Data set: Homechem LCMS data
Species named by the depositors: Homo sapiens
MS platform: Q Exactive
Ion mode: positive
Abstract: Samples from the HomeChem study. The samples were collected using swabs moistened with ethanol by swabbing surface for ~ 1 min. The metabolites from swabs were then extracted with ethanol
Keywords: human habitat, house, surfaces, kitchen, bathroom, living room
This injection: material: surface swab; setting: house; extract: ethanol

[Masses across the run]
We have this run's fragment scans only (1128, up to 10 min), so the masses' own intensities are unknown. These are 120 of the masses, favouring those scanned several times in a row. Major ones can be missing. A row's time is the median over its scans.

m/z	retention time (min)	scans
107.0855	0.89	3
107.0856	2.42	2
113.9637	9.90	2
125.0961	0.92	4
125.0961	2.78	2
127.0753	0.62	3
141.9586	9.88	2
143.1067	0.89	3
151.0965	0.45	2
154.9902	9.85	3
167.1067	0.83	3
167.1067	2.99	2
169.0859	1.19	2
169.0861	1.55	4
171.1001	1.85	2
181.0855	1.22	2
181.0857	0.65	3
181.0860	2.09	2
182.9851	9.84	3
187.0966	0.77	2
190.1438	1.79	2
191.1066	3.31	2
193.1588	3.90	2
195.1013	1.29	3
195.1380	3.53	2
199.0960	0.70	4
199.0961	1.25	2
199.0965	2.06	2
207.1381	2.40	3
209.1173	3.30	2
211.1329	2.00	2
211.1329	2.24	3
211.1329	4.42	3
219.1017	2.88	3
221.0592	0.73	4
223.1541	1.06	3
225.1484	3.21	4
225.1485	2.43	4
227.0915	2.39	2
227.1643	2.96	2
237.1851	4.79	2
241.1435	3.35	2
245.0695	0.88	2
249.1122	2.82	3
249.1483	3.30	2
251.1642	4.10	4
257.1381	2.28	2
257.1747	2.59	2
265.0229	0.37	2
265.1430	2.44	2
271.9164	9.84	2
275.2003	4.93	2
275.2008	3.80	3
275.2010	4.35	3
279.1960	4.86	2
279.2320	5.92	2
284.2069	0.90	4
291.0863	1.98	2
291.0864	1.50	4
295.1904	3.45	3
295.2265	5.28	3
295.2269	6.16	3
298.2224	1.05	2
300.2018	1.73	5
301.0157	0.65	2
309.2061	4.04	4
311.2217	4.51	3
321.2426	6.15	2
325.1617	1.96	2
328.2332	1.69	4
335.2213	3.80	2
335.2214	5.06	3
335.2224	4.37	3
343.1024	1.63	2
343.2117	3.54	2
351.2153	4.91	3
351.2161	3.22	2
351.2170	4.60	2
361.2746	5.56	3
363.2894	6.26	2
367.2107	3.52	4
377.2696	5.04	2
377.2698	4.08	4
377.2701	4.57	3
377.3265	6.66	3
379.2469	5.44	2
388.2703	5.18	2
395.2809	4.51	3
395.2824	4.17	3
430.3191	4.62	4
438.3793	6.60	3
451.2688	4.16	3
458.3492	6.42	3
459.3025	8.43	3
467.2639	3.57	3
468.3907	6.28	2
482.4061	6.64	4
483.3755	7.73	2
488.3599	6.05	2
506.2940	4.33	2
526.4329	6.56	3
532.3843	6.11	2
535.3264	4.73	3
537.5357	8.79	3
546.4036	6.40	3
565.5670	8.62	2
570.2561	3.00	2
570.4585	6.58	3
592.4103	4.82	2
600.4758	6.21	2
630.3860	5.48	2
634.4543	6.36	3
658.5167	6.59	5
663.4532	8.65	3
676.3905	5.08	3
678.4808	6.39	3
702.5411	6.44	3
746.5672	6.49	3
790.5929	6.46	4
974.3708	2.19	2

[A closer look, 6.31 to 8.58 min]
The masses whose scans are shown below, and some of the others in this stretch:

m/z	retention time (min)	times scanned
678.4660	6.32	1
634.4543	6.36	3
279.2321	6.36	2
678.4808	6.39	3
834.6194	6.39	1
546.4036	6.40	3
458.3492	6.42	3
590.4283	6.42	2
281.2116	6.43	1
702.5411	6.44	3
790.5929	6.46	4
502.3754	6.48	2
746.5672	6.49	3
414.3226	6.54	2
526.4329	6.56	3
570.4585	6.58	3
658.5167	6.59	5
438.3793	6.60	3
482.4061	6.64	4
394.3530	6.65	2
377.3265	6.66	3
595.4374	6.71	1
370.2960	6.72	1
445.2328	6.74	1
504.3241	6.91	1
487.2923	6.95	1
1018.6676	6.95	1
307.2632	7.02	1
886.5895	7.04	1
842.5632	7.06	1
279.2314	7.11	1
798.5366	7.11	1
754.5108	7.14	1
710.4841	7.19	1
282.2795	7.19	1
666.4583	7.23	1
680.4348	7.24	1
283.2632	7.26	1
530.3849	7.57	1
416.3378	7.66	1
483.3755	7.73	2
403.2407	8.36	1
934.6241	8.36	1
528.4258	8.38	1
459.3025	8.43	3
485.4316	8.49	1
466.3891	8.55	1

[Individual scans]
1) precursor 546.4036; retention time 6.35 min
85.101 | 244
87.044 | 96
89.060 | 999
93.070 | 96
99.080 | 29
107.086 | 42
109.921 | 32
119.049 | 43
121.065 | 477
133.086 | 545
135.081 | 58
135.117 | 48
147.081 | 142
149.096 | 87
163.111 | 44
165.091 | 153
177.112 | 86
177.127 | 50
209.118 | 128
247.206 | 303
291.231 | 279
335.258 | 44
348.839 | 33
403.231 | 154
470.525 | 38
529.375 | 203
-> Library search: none. Formula: undetermined. Low-mass fragments fit 149.096 C10H13O+, 133.086 C6H13O3+, 121.065 C8H9O+, 93.070 C7H9+, 89.060 C4H9O2+, 87.044 C4H7O2+, 85.101 C6H13+. Possible markers: 133.086 (polyethylene glycol unit), 89.060 (polyethylene glycol unit).

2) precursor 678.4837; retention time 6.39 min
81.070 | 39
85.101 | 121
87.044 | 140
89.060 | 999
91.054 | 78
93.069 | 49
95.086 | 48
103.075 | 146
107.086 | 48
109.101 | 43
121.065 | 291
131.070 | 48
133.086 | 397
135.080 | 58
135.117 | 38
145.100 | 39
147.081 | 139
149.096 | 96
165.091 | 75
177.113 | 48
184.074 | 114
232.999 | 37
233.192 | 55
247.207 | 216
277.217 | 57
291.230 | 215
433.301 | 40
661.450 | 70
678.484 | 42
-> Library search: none. Formula: undetermined. Low-mass fragments fit 149.096 C10H13O+, 133.086 C6H13O3+, 121.065 C8H9O+, 103.075 C5H11O2+, 91.054 C7H7+, 89.060 C4H9O2+, 87.044 C4H7O2+, 85.101 C6H13+. Possible markers: 133.086 (polyethylene glycol unit), 89.060 (polyethylene glycol unit).

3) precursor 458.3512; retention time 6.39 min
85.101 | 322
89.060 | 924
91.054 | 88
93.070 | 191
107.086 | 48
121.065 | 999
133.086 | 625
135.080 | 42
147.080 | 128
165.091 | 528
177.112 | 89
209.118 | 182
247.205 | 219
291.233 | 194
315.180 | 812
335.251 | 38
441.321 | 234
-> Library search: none. Formula: undetermined. Low-mass fragments fit 165.091 C10H13O2+, 133.086 C6H13O3+, 121.065 C8H9O+, 93.070 C7H9+, 91.054 C7H7+, 89.060 C4H9O2+, 85.101 C6H13+. Possible markers: 133.086 (polyethylene glycol unit), 89.060 (polyethylene glycol unit).

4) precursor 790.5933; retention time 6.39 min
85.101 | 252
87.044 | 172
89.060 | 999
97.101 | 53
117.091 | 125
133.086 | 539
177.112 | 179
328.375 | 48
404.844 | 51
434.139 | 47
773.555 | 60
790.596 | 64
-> Likely formula C39H80O14 ([M+NH4]+, ion C39H84NO14+). Estimated probability 0.83.
Chance of each structure for C39H80O14 [M+NH4]+:
  CCCCCCCCCCCCCOCCOCCOCCOCCOCCOCCOCCOCCOCCOCCOCCOCCOCCO: 45%
  CC(C)CCCCCCCCCCOCCOCCOCCOCCOCCOCCOCCOCCOCCOCCOCCOCCOCCO: 5%
  something else: 50%
Peak formulas, by exact mass:
  85.101 C6H13+
  87.044 C4H7O2+
  89.060 C4H9O2+
  97.101 C7H13+
  117.091 C6H13O2+
  133.086 C6H13O3+
  177.112 C8H17O4+
  790.596 precursor

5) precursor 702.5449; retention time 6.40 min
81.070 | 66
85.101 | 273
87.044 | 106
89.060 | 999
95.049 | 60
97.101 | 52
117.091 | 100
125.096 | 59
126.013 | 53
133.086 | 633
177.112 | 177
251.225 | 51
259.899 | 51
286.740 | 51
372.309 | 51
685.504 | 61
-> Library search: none. Formula: undetermined. Low-mass fragments fit 133.086 C6H13O3+, 125.096 C8H13O+, 117.091 C6H13O2+, 97.101 C7H13+, 95.049 C6H7O+, 89.060 C4H9O2+, 87.044 C4H7O2+, 85.101 C6H13+, 81.070 C6H9+. Possible markers: 133.086 (polyethylene glycol unit), 89.060 (polyethylene glycol unit).

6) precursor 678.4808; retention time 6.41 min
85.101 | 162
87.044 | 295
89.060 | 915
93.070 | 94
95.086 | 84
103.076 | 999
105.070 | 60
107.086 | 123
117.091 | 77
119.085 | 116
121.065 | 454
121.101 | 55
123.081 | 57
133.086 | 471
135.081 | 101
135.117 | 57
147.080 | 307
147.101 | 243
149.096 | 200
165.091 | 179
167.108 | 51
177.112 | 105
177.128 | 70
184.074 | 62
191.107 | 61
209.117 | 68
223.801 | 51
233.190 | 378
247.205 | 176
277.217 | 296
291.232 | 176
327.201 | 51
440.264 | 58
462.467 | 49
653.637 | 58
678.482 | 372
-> Likely formula C35H64O11 ([M+NH4]+, ion C35H68NO11+). A better scan would help confirm this. Estimated probability 0.71.
Chance of each structure for C35H64O11 [M+NH4]+:
  CCCCCCCCCc1ccc(OCCOCCOCCOCCOCCOCCOCCOCCOCCOCCO)cc1: 24%
  CC(C)CCCCCCc1ccc(OCCOCCOCCOCCOCCOCCOCCOCCOCCOCCO)cc1: 3%
  something else: 73%
Peak formulas, by exact mass:
  85.101 C6H13+
  87.044 C4H7O2+
  89.060 C4H9O2+
  93.070 C7H9+
  95.086 C7H11+
  103.076 C5H11O2+
  105.070 C8H9+
  107.086 C8H11+
  117.091 C6H13O2+
  119.085 C9H11+
  121.065 C8H9O+
  121.101 C9H13+
  123.081 C8H11O+
  133.086 C6H13O3+
  135.117 C10H15+
  147.080 C10H11O+
  147.101 C7H15O3+
  149.096 C10H13O+
  165.091 C10H13O2+
  167.108 C10H15O2+
  177.112 C8H17O4+
  177.128 C12H17O+
  191.107 C12H15O2+
  209.117 C12H17O3+
  233.190 C16H25O+
  247.205 C17H27O+
  277.217 C18H29O2+
  291.232 C19H31O2+
  327.201 C14H31O8+
  462.467 C31H60NO+
  678.482 precursor

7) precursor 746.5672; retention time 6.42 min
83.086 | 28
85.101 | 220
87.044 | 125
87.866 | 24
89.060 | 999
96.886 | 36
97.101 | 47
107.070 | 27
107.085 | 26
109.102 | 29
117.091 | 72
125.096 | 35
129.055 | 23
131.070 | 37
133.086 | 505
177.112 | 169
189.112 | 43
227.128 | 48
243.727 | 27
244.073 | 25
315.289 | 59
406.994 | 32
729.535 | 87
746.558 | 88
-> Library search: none. Formula: undetermined. Low-mass fragments fit 133.086 C6H13O3+, 117.091 C6H13O2+, 89.060 C4H9O2+, 87.044 C4H7O2+, 85.101 C6H13+. Possible markers: 133.086 (polyethylene glycol unit), 89.060 (polyethylene glycol unit).

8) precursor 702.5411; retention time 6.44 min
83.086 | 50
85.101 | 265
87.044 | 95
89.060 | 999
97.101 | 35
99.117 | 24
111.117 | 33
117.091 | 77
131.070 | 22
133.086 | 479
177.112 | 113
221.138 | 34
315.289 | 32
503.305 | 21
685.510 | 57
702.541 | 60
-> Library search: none. Formula: undetermined. Low-mass fragments fit 133.086 C6H13O3+, 117.091 C6H13O2+, 89.060 C4H9O2+, 87.044 C4H7O2+, 85.101 C6H13+. Possible markers: 133.086 (polyethylene glycol unit), 89.060 (polyethylene glycol unit).

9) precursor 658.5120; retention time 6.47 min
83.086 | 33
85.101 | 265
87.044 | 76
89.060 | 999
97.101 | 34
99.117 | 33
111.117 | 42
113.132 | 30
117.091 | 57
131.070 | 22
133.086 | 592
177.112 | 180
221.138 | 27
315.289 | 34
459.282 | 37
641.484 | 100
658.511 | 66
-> Tentatively C13-Alcohol-10-ethoxylate, CCCCCCCCCCCCCOCCOCCOCCOCCOCCOCCOCCOCCOCCOCCO or a related isomer (C33H68O11, [M+NH4]+). Estimated probability 0.52. Class: Organooxygen compounds.
Chance of each structure for C33H68O11 [M+NH4]+:
  C13-Alcohol-10-ethoxylate, CCCCCCCCCCCCCOCCOCCOCCOCCOCCOCCOCCOCCOCCOCCO: 41%
  CC(C)CCCCCCCCCCOCCOCCOCCOCCOCCOCCOCCOCCOCCOCCO: 5%
  something else: 54%
Peak formulas, by exact mass:
  85.101 C6H13+
  87.044 C4H7O2+
  89.060 C4H9O2+
  111.117 C8H15+
  117.091 C6H13O2+
  133.086 C6H13O3+
  177.112 C8H17O4+
  641.484 C33H69O11+
  658.511 precursor

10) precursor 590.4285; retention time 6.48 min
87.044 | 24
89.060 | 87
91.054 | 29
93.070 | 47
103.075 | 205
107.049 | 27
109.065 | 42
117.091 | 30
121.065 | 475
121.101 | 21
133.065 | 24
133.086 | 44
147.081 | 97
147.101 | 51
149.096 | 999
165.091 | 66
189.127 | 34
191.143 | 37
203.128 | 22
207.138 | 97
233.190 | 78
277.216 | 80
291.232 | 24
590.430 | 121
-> Ion formula probably C31H60NO9+. Estimated probability 0.71.
Chance of each structure for C31H56O9 [M+NH4]+:
  CCCCCCCCCc1ccc(OCCOCCOCCOCCOCCOCCOCCOCCO)cc1: 27%
  CCCCCCCCCc1ccccc1OCCOCCOCCOCCOCCOCCOCCOCCO: 5%
  CCCCCCC(C)(C)c1ccc(OCCOCCOCCOCCOCCOCCOCCOCCO)cc1: 4%
  something else: 64%
Peak formulas, by exact mass:
  93.070 C7H9+
  103.075 C5H11O2+
  109.065 C7H9O+
  121.065 C8H9O+
  147.081 C10H11O+
  147.101 C7H15O3+
  149.096 C10H13O+
  165.091 C10H13O2+
  207.138 C13H19O2+
  233.190 C16H25O+
  277.216 C18H29O2+
  590.430 precursor

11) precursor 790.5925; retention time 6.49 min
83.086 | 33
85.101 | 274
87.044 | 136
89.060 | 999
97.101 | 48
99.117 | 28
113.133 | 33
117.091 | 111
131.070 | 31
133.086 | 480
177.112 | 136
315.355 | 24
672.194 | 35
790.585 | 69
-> Likely formula C39H80O14 ([M+NH4]+, ion C39H84NO14+). Estimated probability 0.84.
Chance of each structure for C39H80O14 [M+NH4]+:
  CCCCCCCCCCCCCOCCOCCOCCOCCOCCOCCOCCOCCOCCOCCOCCOCCOCCO: 45%
  CC(C)CCCCCCCCCCOCCOCCOCCOCCOCCOCCOCCOCCOCCOCCOCCOCCOCCO: 5%
  something else: 50%
Peak formulas, by exact mass:
  85.101 C6H13+
  87.044 C4H7O2+
  89.060 C4H9O2+
  97.101 C7H13+
  117.091 C6H13O2+
  133.086 C6H13O3+
  177.112 C8H17O4+
  790.585 precursor

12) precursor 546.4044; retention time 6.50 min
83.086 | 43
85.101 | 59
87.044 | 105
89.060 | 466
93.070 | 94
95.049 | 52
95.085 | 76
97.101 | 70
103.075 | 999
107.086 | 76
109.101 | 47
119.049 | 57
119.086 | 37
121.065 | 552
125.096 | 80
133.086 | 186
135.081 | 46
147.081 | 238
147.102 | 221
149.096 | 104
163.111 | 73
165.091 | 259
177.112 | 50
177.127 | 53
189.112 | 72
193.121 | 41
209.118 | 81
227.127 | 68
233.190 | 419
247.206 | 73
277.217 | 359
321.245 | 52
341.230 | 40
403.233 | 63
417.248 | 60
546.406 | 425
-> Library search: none. Formula: undetermined. Low-mass fragments fit 149.096 C10H13O+, 147.102 C7H15O3+, 133.086 C6H13O3+, 125.096 C8H13O+, 121.065 C8H9O+, 107.086 C8H11+, 103.075 C5H11O2+, 97.101 C7H13+, 95.085 C7H11+, 95.049 C6H7O+, 93.070 C7H9+, 89.060 C4H9O2+, 87.044 C4H7O2+, 85.101 C6H13+. Possible markers: 133.086 (polyethylene glycol unit), 89.060 (polyethylene glycol unit).

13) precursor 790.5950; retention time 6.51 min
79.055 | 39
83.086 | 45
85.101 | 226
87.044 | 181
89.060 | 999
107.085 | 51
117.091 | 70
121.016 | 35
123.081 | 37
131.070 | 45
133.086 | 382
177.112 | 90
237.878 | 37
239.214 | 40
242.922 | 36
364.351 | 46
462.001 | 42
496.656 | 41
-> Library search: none. Formula: undetermined. Low-mass fragments fit 133.086 C6H13O3+, 117.091 C6H13O2+, 107.085 C8H11+, 89.060 C4H9O2+, 87.044 C4H7O2+, 85.101 C6H13+. Possible markers: 133.086 (polyethylene glycol unit), 89.060 (polyethylene glycol unit).

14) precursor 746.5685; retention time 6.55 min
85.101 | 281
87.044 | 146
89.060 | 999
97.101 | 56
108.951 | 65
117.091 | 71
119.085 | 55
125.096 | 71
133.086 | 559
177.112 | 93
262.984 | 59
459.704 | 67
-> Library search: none. Formula: undetermined. Low-mass fragments fit 133.086 C6H13O3+, 125.096 C8H13O+, 117.091 C6H13O2+, 97.101 C7H13+, 89.060 C4H9O2+, 87.044 C4H7O2+, 85.101 C6H13+. Possible markers: 133.086 (polyethylene glycol unit), 89.060 (polyethylene glycol unit).

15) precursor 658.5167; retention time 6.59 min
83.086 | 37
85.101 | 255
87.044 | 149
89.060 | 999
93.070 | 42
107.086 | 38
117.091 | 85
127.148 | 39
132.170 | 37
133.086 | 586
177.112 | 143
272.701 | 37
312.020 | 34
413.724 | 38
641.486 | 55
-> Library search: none. Formula: undetermined. Low-mass fragments fit 133.086 C6H13O3+, 117.091 C6H13O2+, 89.060 C4H9O2+, 87.044 C4H7O2+, 85.101 C6H13+. Possible markers: 133.086 (polyethylene glycol unit), 89.060 (polyethylene glycol unit).

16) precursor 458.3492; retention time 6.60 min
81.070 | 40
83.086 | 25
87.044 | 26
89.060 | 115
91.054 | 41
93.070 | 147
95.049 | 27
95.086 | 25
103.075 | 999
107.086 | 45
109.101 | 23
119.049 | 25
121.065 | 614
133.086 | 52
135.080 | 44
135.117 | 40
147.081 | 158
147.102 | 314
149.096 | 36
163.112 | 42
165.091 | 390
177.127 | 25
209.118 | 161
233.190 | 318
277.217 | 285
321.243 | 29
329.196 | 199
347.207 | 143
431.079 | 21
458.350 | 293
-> Likely formula C25H44O6 ([M+NH4]+, ion C25H48NO6+). Estimated probability 0.75.
Chance of each structure for C25H44O6 [M+NH4]+:
  COCCOCCOCCOCCOCCOc1ccc(C(C)(C)CC(C)(C)C)cc1: 44%
  CCCCCCCCc1ccc(OCCOCCOCCOCCOCCOC)cc1: 8%
  something else: 48%
Peak formulas, by exact mass:
  81.070 C6H9+
  91.054 C7H7+
  93.070 C7H9+
  103.075 C5H11O2+
  107.086 C8H11+
  121.065 C8H9O+
  147.081 C10H11O+
  147.102 C7H15O3+
  163.112 C11H15O+
  165.091 C10H13O2+
  209.118 C12H17O3+
  233.190 C16H25O+
  329.196 C17H29O6+
  458.350 precursor

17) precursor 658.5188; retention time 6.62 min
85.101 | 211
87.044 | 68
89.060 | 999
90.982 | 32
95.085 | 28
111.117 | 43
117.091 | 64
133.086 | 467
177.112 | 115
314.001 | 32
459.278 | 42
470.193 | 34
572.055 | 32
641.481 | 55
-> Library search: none. Formula: undetermined. Low-mass fragments fit 133.086 C6H13O3+, 117.091 C6H13O2+, 89.060 C4H9O2+, 87.044 C4H7O2+, 85.101 C6H13+. Possible markers: 133.086 (polyethylene glycol unit), 89.060 (polyethylene glycol unit).

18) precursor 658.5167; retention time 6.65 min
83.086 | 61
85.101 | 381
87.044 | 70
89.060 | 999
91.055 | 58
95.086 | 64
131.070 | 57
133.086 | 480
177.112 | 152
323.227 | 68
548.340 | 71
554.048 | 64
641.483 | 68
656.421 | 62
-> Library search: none. Formula: undetermined. Low-mass fragments fit 133.086 C6H13O3+, 95.086 C7H11+, 91.055 C7H7+, 89.060 C4H9O2+, 87.044 C4H7O2+, 85.101 C6H13+, 83.086 C6H11+. Possible markers: 133.086 (polyethylene glycol unit), 89.060 (polyethylene glycol unit).

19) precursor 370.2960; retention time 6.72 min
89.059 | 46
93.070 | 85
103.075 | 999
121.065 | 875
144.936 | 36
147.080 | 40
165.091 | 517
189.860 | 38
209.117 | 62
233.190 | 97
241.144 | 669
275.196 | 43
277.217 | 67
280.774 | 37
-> Likely COCCOCCOCCOc1ccc(C(C)(C)CC(C)(C)C)cc1 (C21H36O4, [M+NH4]+). Estimated probability 0.73.
Chance of each structure for C21H36O4 [M+NH4]+:
  COCCOCCOCCOc1ccc(C(C)(C)CC(C)(C)C)cc1: 73%
  something else: 27%
Peak formulas, by exact mass:
  93.070 C7H9+
  103.075 C5H11O2+ from *CCOCCOC
  121.065 C8H9O+
  147.080 C10H11O+
  165.091 C10H13O2+
  241.144 C13H21O4+ from *c1ccc(OCCOCCOCCOC)cc1
  277.217 C18H29O2+ from *CCOCCOc1ccc(C(C)(C)CC(C)(C)C)cc1

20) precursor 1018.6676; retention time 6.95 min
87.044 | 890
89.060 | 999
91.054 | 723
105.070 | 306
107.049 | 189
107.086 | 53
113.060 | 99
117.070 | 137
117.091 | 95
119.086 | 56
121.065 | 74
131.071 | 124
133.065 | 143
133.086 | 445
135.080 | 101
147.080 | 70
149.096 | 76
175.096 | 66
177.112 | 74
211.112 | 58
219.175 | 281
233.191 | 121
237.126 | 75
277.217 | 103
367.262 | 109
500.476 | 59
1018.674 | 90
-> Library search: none. Formula: undetermined. Low-mass fragments fit 149.096 C10H13O+, 133.086 C6H13O3+, 131.071 C6H11O3+, 121.065 C8H9O+, 119.086 C9H11+, 117.091 C6H13O2+, 117.070 C9H9+, 113.060 C6H9O2+, 107.086 C8H11+, 107.049 C7H7O+, 105.070 C8H9+, 91.054 C7H7+, 89.060 C4H9O2+, 87.044 C4H7O2+. Possible markers: 133.086 (polyethylene glycol unit), 91.054 (benzyl or tropylium), 89.060 (polyethylene glycol unit).

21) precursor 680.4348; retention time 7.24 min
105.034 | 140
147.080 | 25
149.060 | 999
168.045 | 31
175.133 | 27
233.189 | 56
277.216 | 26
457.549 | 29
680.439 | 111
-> Tentatively CCCCCCCCc1ccc(OCCOCCOCCOCCOCCOCCOCCOCCOC(=O)c2ccccc2)cc1 (C37H58O10, [M+NH4]+). Estimated probability 0.67.
Chance of each structure for C37H58O10 [M+NH4]+:
  CCCCCCCCc1ccc(OCCOCCOCCOCCOCCOCCOCCOCCOC(=O)c2ccccc2)cc1: 67%
  something else: 33%
Peak formulas, by exact mass:
  105.034 C7H5O+
  149.060 C9H9O2+
  233.189 C16H25O+
  680.439 precursor

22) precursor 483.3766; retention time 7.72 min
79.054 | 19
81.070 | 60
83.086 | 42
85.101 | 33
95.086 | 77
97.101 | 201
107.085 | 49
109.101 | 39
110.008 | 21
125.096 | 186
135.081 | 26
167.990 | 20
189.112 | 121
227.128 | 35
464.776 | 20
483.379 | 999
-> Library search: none. Formula: undetermined. Low-mass fragments fit 125.096 C8H13O+, 109.101 C8H13+, 107.085 C8H11+, 97.101 C7H13+, 95.086 C7H11+, 85.101 C6H13+, 83.086 C6H11+, 81.070 C6H9+, 79.054 C6H7+.

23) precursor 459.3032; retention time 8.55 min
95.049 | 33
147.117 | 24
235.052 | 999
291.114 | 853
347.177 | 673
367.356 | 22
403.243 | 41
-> Likely formula C28H43O3P ([M+H]+, ion C28H44O3P+). Estimated probability 0.90.
Chance of each structure for C28H43O3P [M+H]+:
  bis(2,4-ditert-butylphenyl) hydrogen phosphite, CC(C)(C)c1ccc(OP(O)Oc2ccc(C(C)(C)C)cc2C(C)(C)C)c(C(C)(C)C)c1: 49%
  bis(3,5-ditert-butylphenyl) hydrogen phosphite, CC(C)(C)c1cc(OP(O)Oc2cc(C(C)(C)C)cc(C(C)(C)C)c2)cc(C(C)(C)C)c1: 3%
  bis(3,4-ditert-butylphenyl) hydrogen phosphite, CC(C)(C)c1ccc(OP(O)Oc2ccc(C(C)(C)C)c(C(C)(C)C)c2)cc1C(C)(C)C: 3%
  something else: 45%
Peak formulas, by exact mass:
  235.052 C12H12O3P+
  291.114 C16H20O3P+
  347.177 C20H28O3P+

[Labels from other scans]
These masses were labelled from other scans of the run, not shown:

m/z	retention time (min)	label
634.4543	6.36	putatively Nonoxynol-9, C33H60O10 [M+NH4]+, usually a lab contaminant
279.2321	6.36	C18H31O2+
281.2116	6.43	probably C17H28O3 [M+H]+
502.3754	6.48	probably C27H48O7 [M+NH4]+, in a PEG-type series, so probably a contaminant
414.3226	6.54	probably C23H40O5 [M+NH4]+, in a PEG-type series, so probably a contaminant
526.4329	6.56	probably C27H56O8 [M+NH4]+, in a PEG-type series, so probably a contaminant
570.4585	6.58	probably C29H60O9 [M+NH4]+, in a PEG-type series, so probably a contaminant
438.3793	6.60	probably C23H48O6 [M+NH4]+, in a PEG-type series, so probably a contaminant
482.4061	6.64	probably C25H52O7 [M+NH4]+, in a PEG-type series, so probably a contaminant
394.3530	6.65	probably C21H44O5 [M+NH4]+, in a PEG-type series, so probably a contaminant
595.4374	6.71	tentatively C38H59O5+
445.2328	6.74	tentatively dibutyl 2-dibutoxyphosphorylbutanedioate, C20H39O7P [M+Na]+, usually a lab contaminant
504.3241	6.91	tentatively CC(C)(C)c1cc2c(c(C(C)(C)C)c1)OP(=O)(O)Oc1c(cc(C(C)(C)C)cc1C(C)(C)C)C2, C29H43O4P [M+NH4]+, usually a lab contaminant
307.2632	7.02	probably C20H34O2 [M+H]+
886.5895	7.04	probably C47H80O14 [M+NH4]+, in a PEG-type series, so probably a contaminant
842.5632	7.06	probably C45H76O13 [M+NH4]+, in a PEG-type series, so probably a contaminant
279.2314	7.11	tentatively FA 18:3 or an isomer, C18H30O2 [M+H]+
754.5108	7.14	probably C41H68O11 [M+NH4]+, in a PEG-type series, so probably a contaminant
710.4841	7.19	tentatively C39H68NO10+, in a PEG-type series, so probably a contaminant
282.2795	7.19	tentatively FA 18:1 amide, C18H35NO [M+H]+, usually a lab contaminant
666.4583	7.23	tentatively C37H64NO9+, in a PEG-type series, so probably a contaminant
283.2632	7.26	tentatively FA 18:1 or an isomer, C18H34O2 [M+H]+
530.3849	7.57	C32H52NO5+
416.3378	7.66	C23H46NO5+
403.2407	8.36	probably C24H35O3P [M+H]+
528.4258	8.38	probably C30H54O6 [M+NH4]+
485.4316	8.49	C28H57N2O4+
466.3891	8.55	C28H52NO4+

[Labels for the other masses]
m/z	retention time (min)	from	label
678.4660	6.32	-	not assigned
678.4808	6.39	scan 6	probably C35H64O11 [M+NH4]+, in a PEG-type series, so probably a contaminant
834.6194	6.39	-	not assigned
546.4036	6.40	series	probably an ethoxylated polymer, in a series with steps of C2H4O
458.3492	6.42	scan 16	probably C25H44O6 [M+NH4]+, in a PEG-type series, so probably a contaminant
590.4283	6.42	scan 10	tentatively C31H60NO9+, in a PEG-type series, so probably a contaminant
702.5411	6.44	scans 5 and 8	not assigned
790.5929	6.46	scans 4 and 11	probably C39H80O14 [M+NH4]+
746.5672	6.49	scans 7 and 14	not assigned
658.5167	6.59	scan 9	tentatively C13-Alcohol-10-ethoxylate or an isomer, C33H68O11 [M+NH4]+, usually a lab contaminant
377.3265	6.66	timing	probably [M+H]+ of the molecule that gives 394.3530 (C21H44O5), in a PEG-type series, so probably a contaminant
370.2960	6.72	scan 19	likely COCCOCCOCCOc1ccc(C(C)(C)CC(C)(C)C)cc1, C21H36O4 [M+NH4]+, usually a lab contaminant
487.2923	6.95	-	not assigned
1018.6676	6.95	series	probably an ethoxylated polymer, in a series with steps of C2H4O
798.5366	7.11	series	probably an ethoxylated polymer, in a series with steps of C2H4O
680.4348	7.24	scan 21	tentatively CCCCCCCCc1ccc(OCCOCCOCCOCCOCCOCCOCCOCCOC(=O)c2ccccc2)cc1, C37H58O10 [M+NH4]+, usually a lab contaminant
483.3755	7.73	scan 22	not assigned
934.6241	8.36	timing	probably [2M+NH4]+ of the molecule that gives 459.3025 (C28H43O3P)
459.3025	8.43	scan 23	probably C28H43O3P [M+H]+

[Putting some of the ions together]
- At 6.65 min, 2 masses probably come from one molecule, C21H44O5, in a PEG-type series, so probably a contaminant: 394.3530 [M+NH4]+ and 377.3265 [M+H]+.
- At 8.43 min, 2 masses probably come from one molecule, C28H43O3P: 459.3025 [M+H]+ and 934.6241 [2M+NH4]+.